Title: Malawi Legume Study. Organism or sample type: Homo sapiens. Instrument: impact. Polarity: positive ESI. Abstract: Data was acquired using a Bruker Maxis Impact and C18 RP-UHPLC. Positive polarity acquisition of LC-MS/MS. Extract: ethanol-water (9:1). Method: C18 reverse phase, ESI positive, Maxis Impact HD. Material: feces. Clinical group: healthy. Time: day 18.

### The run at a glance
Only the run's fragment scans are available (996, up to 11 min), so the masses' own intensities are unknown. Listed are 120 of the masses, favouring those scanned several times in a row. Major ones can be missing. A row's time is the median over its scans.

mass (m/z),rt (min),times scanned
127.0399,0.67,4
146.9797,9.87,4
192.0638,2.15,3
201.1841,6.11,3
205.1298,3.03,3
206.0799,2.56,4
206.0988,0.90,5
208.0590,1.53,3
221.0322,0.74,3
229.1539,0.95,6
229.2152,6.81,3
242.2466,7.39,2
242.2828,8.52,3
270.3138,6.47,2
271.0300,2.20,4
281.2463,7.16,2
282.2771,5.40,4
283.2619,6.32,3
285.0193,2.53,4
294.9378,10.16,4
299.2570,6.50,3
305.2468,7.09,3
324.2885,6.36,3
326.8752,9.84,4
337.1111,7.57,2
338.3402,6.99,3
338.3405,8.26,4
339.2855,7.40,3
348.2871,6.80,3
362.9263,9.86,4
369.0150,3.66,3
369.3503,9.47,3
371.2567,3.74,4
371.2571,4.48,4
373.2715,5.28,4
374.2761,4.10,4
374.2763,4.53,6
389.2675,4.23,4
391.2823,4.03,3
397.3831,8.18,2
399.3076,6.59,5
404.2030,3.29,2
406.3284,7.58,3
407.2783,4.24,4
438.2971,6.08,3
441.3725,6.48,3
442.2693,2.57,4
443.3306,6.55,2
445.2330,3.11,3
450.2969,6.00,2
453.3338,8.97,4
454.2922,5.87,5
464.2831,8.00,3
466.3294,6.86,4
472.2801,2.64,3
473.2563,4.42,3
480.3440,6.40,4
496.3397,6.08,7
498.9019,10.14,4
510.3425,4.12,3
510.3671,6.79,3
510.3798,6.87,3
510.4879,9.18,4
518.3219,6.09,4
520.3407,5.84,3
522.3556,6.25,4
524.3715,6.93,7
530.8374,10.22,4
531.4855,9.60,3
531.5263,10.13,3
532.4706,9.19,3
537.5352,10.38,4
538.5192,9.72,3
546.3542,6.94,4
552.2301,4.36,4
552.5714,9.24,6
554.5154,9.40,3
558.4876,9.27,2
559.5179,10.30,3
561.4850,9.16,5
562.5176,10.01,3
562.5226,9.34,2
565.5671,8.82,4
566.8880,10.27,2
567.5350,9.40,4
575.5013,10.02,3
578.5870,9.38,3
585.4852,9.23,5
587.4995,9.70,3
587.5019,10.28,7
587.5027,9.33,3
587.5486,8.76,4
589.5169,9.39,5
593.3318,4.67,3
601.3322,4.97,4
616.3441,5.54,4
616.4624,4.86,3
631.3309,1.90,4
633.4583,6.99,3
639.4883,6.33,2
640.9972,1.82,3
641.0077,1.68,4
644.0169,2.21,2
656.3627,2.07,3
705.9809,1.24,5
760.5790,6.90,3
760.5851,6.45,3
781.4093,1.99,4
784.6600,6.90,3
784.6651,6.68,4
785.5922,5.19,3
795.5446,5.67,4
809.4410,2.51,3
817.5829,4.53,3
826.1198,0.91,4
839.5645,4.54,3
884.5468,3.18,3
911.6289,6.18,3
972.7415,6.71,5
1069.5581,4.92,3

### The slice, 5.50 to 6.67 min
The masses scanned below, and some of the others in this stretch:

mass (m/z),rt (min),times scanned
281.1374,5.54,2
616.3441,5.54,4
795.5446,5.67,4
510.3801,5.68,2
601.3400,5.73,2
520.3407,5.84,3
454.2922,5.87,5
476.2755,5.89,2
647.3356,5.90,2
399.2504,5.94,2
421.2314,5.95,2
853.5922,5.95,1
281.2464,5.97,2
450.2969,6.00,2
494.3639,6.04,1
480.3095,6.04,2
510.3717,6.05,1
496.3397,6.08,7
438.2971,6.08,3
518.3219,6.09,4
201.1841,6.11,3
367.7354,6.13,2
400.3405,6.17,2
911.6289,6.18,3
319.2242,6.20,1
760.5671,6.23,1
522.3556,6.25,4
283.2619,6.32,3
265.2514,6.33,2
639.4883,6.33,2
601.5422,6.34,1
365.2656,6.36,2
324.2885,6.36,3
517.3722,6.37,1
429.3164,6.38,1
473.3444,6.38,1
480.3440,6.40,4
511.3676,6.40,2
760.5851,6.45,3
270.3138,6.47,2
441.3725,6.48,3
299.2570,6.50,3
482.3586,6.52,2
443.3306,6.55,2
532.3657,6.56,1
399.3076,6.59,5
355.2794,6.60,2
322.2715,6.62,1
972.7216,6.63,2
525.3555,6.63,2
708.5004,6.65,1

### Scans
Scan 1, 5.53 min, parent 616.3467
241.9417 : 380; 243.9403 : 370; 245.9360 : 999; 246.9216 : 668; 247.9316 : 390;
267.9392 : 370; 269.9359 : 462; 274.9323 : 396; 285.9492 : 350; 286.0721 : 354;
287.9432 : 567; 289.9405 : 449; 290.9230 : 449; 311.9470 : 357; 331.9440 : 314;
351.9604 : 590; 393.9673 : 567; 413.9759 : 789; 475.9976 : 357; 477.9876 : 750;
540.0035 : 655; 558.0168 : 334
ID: Best ion formula, uncertain: C27H55NO12P+. This scan alone may not settle the call. Much of the strong signal is not assigned to this ion.

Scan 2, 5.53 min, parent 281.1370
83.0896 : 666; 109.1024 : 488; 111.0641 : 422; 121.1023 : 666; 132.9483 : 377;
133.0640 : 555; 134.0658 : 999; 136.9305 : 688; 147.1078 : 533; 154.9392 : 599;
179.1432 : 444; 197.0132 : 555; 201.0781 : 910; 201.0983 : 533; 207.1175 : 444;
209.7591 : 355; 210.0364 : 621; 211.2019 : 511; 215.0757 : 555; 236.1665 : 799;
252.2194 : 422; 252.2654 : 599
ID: Best ion formula, uncertain: C15H21O5+. This scan alone may not settle the call. Much of the strong signal is not assigned to this ion.

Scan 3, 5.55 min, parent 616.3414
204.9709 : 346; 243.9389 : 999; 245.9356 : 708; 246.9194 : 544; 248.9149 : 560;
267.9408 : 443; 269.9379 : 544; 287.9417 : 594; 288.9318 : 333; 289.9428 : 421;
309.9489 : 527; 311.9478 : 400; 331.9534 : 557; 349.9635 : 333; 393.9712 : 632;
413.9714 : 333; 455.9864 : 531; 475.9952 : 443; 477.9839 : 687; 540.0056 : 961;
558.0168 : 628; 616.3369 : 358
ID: Best ion formula, uncertain: C27H55NO12P+. This scan alone may not settle the call. Much of the strong signal is not assigned to this ion.

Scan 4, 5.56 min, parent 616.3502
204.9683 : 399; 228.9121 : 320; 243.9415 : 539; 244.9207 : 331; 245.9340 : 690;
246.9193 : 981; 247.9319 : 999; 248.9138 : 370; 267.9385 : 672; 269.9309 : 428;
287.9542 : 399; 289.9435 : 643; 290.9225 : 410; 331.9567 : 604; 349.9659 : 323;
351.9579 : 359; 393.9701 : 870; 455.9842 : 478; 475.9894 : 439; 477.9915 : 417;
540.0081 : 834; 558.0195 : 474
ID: Best ion formula, uncertain: C27H55NO12P+. This scan alone may not settle the call. Much of the strong signal is not assigned to this ion.

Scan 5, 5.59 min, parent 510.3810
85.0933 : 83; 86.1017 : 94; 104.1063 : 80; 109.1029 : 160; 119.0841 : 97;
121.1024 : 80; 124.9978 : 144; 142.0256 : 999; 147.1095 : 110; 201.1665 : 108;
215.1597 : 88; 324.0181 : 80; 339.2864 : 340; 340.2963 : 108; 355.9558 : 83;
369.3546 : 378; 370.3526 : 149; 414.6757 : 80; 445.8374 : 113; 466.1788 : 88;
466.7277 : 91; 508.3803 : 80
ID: Fragments with one fitting formula: 121.1024 C9H13+, 109.1029 C8H13+, 104.1063 C5H14NO+.

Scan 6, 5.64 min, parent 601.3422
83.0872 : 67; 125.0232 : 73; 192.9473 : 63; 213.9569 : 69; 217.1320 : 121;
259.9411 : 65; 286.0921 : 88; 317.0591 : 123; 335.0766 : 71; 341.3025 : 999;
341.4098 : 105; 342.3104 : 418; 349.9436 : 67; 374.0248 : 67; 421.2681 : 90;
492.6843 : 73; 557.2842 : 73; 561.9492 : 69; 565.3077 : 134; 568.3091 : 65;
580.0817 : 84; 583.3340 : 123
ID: Mass differences fit H2O to 583.3340. Fragments with one fitting formula: 83.0872 C6H11+. Formula candidates: C28H49N4O10+, score 0.14.

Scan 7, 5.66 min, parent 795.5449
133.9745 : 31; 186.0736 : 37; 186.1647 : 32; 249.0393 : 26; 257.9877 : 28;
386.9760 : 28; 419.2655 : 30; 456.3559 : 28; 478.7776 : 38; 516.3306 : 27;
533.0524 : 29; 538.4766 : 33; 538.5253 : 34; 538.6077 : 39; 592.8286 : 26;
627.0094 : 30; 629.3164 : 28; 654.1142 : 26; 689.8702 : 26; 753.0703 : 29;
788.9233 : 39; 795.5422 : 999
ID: Best ion formula, uncertain: C39H80NaO14+. Another ion of the same compound would help confirm this.

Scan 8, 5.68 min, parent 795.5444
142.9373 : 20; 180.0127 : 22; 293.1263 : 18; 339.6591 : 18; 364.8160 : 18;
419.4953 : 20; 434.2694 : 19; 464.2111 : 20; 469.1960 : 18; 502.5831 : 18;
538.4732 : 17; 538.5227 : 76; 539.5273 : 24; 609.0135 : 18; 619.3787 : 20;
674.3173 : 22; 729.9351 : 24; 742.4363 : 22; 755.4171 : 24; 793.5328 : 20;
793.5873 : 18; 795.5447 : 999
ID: Best ion formula, uncertain: C39H80NaO14+. Another ion of the same compound would help confirm this.

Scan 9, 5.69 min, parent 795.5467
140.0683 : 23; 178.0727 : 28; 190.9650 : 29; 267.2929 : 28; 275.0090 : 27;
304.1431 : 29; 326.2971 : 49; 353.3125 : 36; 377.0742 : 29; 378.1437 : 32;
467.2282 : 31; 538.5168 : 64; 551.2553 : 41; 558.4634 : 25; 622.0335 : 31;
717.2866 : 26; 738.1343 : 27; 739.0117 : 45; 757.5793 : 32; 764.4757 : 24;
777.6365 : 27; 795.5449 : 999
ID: Best ion formula, uncertain: C39H80NaO14+. Another ion of the same compound would help confirm this.

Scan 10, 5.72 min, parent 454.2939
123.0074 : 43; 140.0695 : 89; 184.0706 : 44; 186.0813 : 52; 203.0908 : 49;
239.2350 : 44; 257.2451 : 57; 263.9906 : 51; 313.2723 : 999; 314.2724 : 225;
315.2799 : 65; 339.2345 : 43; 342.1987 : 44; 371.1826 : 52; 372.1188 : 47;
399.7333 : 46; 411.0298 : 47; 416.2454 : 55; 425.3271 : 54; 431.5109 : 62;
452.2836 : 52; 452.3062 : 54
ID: Best ion formula, uncertain: C21H45NO7P+. Likely class: Glycerophospholipids.
Peak formulas, by exact mass:
140.0695: C7H10NO2+
239.2350: C16H31O+
257.2451: C16H33O2+
313.2723: C19H37O3+

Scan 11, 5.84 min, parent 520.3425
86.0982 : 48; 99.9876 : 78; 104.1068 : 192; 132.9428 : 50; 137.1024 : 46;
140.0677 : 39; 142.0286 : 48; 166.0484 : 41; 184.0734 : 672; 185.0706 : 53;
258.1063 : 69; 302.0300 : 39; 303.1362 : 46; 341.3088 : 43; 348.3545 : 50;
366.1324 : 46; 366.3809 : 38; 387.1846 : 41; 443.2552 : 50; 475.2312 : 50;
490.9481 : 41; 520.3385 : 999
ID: A weak lead: LPC 18:2, C26H50NO7P, [M+H]+.
Peak formulas, by exact mass:
86.0982: C5H12N+
104.1068: C5H14NO+
166.0484: C8H8NO3+
184.0734: C5H15NO4P+
303.1362: C14H24O5P+
443.2552: C23H40O6P+
520.3385: C26H51NO7P+ precursor

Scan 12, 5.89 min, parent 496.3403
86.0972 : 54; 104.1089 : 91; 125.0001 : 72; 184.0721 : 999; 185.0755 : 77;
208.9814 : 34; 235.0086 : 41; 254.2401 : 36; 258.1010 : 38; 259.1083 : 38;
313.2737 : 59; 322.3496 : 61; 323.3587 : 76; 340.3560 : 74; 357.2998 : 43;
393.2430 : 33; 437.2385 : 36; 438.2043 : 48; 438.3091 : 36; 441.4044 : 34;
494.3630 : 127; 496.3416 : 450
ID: Best ion formula, uncertain: C24H51NO7P+. Likely class: Glycerophospholipids.
Peak formulas, by exact mass:
86.0972: C5H12N+
125.0001: C2H6O4P+
184.0721: C5H15NO4P+
313.2737: C19H37O3+
322.3496: C22H44N+
340.3560: C22H46NO+
357.2998: C21H41O4+
496.3416: C24H51NO7P+ precursor

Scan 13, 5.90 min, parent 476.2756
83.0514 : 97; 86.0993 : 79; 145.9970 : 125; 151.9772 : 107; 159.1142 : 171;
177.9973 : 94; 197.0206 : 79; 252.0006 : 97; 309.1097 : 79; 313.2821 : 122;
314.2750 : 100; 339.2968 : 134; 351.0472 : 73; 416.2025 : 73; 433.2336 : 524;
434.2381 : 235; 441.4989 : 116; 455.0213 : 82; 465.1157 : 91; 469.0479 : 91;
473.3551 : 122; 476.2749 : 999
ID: The ion is C21H44NNaO7P+. This scan alone may not settle the call.

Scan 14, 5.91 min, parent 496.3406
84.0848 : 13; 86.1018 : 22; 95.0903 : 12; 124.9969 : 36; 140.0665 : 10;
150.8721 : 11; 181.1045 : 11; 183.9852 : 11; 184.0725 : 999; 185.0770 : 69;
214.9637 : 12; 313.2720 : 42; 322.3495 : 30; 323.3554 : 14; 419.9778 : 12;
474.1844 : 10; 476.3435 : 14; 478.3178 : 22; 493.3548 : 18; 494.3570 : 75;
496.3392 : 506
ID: The ion is C24H51NO7P+. This scan alone may not settle the call.
Peak formulas, by exact mass:
184.0725: C5H15NO4P+
313.2720: C19H37O3+
496.3392: C24H51NO7P+ precursor

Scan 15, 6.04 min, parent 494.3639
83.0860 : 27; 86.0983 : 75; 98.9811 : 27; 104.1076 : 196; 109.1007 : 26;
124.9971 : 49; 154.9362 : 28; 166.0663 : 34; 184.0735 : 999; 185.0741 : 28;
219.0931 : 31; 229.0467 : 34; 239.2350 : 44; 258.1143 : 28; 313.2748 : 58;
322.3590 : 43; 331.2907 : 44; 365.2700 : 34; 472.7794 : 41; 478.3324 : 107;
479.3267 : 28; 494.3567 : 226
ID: Best ion formula, uncertain: C25H53NO6P+. This scan alone may not settle the call.
Peak formulas, by exact mass:
104.1076: C5H14NO+
184.0735: C5H15NO4P+
239.2350: C16H31O+
313.2748: C19H37O3+
478.3324: C24H49NO6P+
494.3567: C25H53NO6P+ precursor

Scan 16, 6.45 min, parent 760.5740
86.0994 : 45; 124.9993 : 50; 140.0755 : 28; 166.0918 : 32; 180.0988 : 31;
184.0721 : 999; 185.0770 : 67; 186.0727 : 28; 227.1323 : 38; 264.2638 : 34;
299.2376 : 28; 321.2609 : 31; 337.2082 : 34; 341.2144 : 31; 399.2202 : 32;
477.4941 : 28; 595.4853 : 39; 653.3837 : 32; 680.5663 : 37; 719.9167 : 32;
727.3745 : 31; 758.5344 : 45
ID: Likely formula C42H82NO8P ([M+H]+, ion C42H83NO8P+). Likely class: Glycerophospholipids. This scan alone may not settle the call.
Peak formulas, by exact mass:
124.9993: C2H6O4P+
184.0721: C5H15NO4P+

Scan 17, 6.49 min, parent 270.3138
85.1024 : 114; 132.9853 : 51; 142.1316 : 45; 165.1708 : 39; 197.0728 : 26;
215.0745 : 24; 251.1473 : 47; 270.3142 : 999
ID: The ion is C18H40N+.

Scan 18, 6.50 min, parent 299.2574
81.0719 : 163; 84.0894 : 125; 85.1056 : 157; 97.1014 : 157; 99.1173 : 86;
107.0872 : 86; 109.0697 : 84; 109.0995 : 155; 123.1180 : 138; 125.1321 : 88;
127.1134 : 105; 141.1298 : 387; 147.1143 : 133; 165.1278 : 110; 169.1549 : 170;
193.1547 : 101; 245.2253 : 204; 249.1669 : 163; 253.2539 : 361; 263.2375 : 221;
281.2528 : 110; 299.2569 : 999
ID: Best ion formula, uncertain: C18H35O3+.

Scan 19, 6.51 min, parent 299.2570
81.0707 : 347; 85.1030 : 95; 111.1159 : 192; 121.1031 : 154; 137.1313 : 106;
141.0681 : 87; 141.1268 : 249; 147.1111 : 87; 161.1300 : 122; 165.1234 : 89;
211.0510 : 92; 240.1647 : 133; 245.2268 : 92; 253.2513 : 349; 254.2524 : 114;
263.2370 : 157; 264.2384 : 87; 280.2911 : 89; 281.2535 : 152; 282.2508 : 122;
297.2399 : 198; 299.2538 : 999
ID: Mass differences fit 2 H2O to 263.2370, CH2O2 to 253.2513, 3 H2O to 245.2268. Formula candidates: C18H35O3+, score 0.69. If C18H35O3+: assigned product ions: 263.2370 C18H31O+, 253.2513 C17H33O+, 245.2268 C18H29+, 141.1268 C9H17O+, 137.1313 C10H17+, 111.1159 C8H15+, 81.0707 C6H9+.

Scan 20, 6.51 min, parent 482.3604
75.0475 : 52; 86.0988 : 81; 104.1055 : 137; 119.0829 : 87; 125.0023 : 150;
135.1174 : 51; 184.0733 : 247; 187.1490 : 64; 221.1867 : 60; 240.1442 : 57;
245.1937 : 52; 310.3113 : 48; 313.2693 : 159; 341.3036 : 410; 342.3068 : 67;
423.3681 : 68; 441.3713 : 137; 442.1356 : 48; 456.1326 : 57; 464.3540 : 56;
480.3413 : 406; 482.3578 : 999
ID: The ion is C24H53NO6P+. This scan alone may not settle the call.

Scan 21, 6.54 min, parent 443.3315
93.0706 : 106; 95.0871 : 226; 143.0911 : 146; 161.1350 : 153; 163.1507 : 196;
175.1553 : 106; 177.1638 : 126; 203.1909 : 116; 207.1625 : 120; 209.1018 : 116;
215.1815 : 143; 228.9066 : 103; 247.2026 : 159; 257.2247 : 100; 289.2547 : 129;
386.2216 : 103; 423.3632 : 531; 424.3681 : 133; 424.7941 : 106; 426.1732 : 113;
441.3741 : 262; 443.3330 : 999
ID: Best ion formula, uncertain: C23H48NaO6+. Another ion of the same compound would help confirm this. Much of the strong signal is not assigned to this ion.

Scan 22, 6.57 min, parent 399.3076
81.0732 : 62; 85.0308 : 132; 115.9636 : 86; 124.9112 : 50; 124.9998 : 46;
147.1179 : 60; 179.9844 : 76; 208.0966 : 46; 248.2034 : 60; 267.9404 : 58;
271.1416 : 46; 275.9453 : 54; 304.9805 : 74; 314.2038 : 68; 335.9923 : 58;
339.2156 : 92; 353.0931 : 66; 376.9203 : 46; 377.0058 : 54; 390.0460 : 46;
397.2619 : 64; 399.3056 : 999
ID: The ion is C21H44NaO5+. Another ion of the same compound would help confirm this.

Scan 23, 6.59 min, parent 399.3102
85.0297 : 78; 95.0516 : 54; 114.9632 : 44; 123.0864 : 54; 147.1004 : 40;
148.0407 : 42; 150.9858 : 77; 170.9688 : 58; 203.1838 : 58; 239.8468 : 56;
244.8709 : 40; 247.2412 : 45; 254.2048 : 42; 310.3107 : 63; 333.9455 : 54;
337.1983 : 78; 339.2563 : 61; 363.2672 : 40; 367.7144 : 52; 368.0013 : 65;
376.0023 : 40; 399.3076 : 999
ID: Best ion formula, uncertain: C21H44NaO5+. Another ion of the same compound would help confirm this.

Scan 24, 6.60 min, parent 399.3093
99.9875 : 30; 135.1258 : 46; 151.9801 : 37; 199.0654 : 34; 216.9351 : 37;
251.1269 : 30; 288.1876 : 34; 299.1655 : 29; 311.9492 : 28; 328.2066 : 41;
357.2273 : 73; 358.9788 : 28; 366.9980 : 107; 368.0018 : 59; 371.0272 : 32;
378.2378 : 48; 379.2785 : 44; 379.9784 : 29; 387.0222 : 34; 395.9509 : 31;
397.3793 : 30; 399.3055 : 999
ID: Best ion formula, uncertain: C21H44NaO5+. Another ion of the same compound would help confirm this.

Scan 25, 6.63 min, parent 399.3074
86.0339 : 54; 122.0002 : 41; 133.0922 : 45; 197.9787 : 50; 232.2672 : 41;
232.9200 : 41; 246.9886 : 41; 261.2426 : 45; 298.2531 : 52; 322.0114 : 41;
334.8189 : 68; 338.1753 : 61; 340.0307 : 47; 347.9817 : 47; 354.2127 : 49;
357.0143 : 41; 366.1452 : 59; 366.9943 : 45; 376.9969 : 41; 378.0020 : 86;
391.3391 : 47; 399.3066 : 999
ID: Best ion formula, uncertain: C21H44NaO5+. Another ion of the same compound would help confirm this.

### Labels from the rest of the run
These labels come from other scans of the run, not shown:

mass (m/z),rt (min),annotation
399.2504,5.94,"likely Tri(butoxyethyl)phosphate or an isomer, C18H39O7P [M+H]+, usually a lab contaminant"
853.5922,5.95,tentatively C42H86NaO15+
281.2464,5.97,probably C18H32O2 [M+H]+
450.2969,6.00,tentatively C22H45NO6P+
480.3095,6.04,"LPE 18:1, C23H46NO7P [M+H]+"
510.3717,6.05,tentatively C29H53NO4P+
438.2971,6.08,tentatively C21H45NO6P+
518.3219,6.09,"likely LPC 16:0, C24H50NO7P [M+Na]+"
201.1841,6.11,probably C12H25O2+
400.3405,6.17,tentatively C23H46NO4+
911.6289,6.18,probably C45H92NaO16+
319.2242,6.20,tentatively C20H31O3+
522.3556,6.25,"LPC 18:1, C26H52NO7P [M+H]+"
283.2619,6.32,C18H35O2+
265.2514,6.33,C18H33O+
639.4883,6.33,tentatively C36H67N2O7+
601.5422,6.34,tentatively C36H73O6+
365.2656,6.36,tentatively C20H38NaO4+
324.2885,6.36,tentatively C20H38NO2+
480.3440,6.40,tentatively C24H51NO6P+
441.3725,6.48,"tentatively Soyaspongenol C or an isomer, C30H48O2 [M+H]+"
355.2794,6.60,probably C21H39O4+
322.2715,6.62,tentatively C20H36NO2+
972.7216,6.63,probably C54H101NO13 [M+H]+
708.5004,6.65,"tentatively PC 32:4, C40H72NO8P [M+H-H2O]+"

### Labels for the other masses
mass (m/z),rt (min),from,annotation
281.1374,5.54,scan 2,tentatively C15H21O5+ (the spectrum may be mixed)
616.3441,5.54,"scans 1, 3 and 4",tentatively C27H55NO12P+ (the spectrum may be mixed)
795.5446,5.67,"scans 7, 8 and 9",tentatively C39H80NaO14+
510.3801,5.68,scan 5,unlabelled
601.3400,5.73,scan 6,unlabelled
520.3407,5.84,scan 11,"tentatively LPC 18:2, C26H50NO7P [M+H]+"
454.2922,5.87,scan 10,tentatively C21H45NO7P+
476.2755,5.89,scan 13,probably C21H44NNaO7P+
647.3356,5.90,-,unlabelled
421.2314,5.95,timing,"probably [M+Na]+ of the molecule that gives 399.2504 (likely Tri(butoxyethyl)phosphate or an isomer), usually a lab contaminant"
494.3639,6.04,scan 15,tentatively C25H53NO6P+
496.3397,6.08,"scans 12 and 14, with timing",probably [M+H]+ of the molecule that gives 518.3219 (likely LPC 16:0)
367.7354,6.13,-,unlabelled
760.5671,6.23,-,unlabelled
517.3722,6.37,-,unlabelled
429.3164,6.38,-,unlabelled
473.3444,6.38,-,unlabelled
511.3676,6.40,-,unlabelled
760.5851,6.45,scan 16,probably C42H82NO8P [M+H]+
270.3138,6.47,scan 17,probably C18H40N+
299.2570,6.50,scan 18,tentatively C18H35O3+
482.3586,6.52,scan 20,probably C24H53NO6P+
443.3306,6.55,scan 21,tentatively C23H48NaO6+ (the spectrum may be mixed)
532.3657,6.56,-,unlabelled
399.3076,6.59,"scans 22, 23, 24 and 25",probably C21H44NaO5+
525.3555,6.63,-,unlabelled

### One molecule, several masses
- At 5.94 min, 2 masses probably come from one molecule, likely Tri(butoxyethyl)phosphate or an isomer (C18H39O7P), usually a lab contaminant: 399.2504 [M+H]+ and 421.2314 [M+Na]+.
- At 6.09 min, 2 masses probably come from one molecule, likely LPC 16:0 (C24H50NO7P): 518.3219 [M+Na]+ and 496.3397 [M+H]+.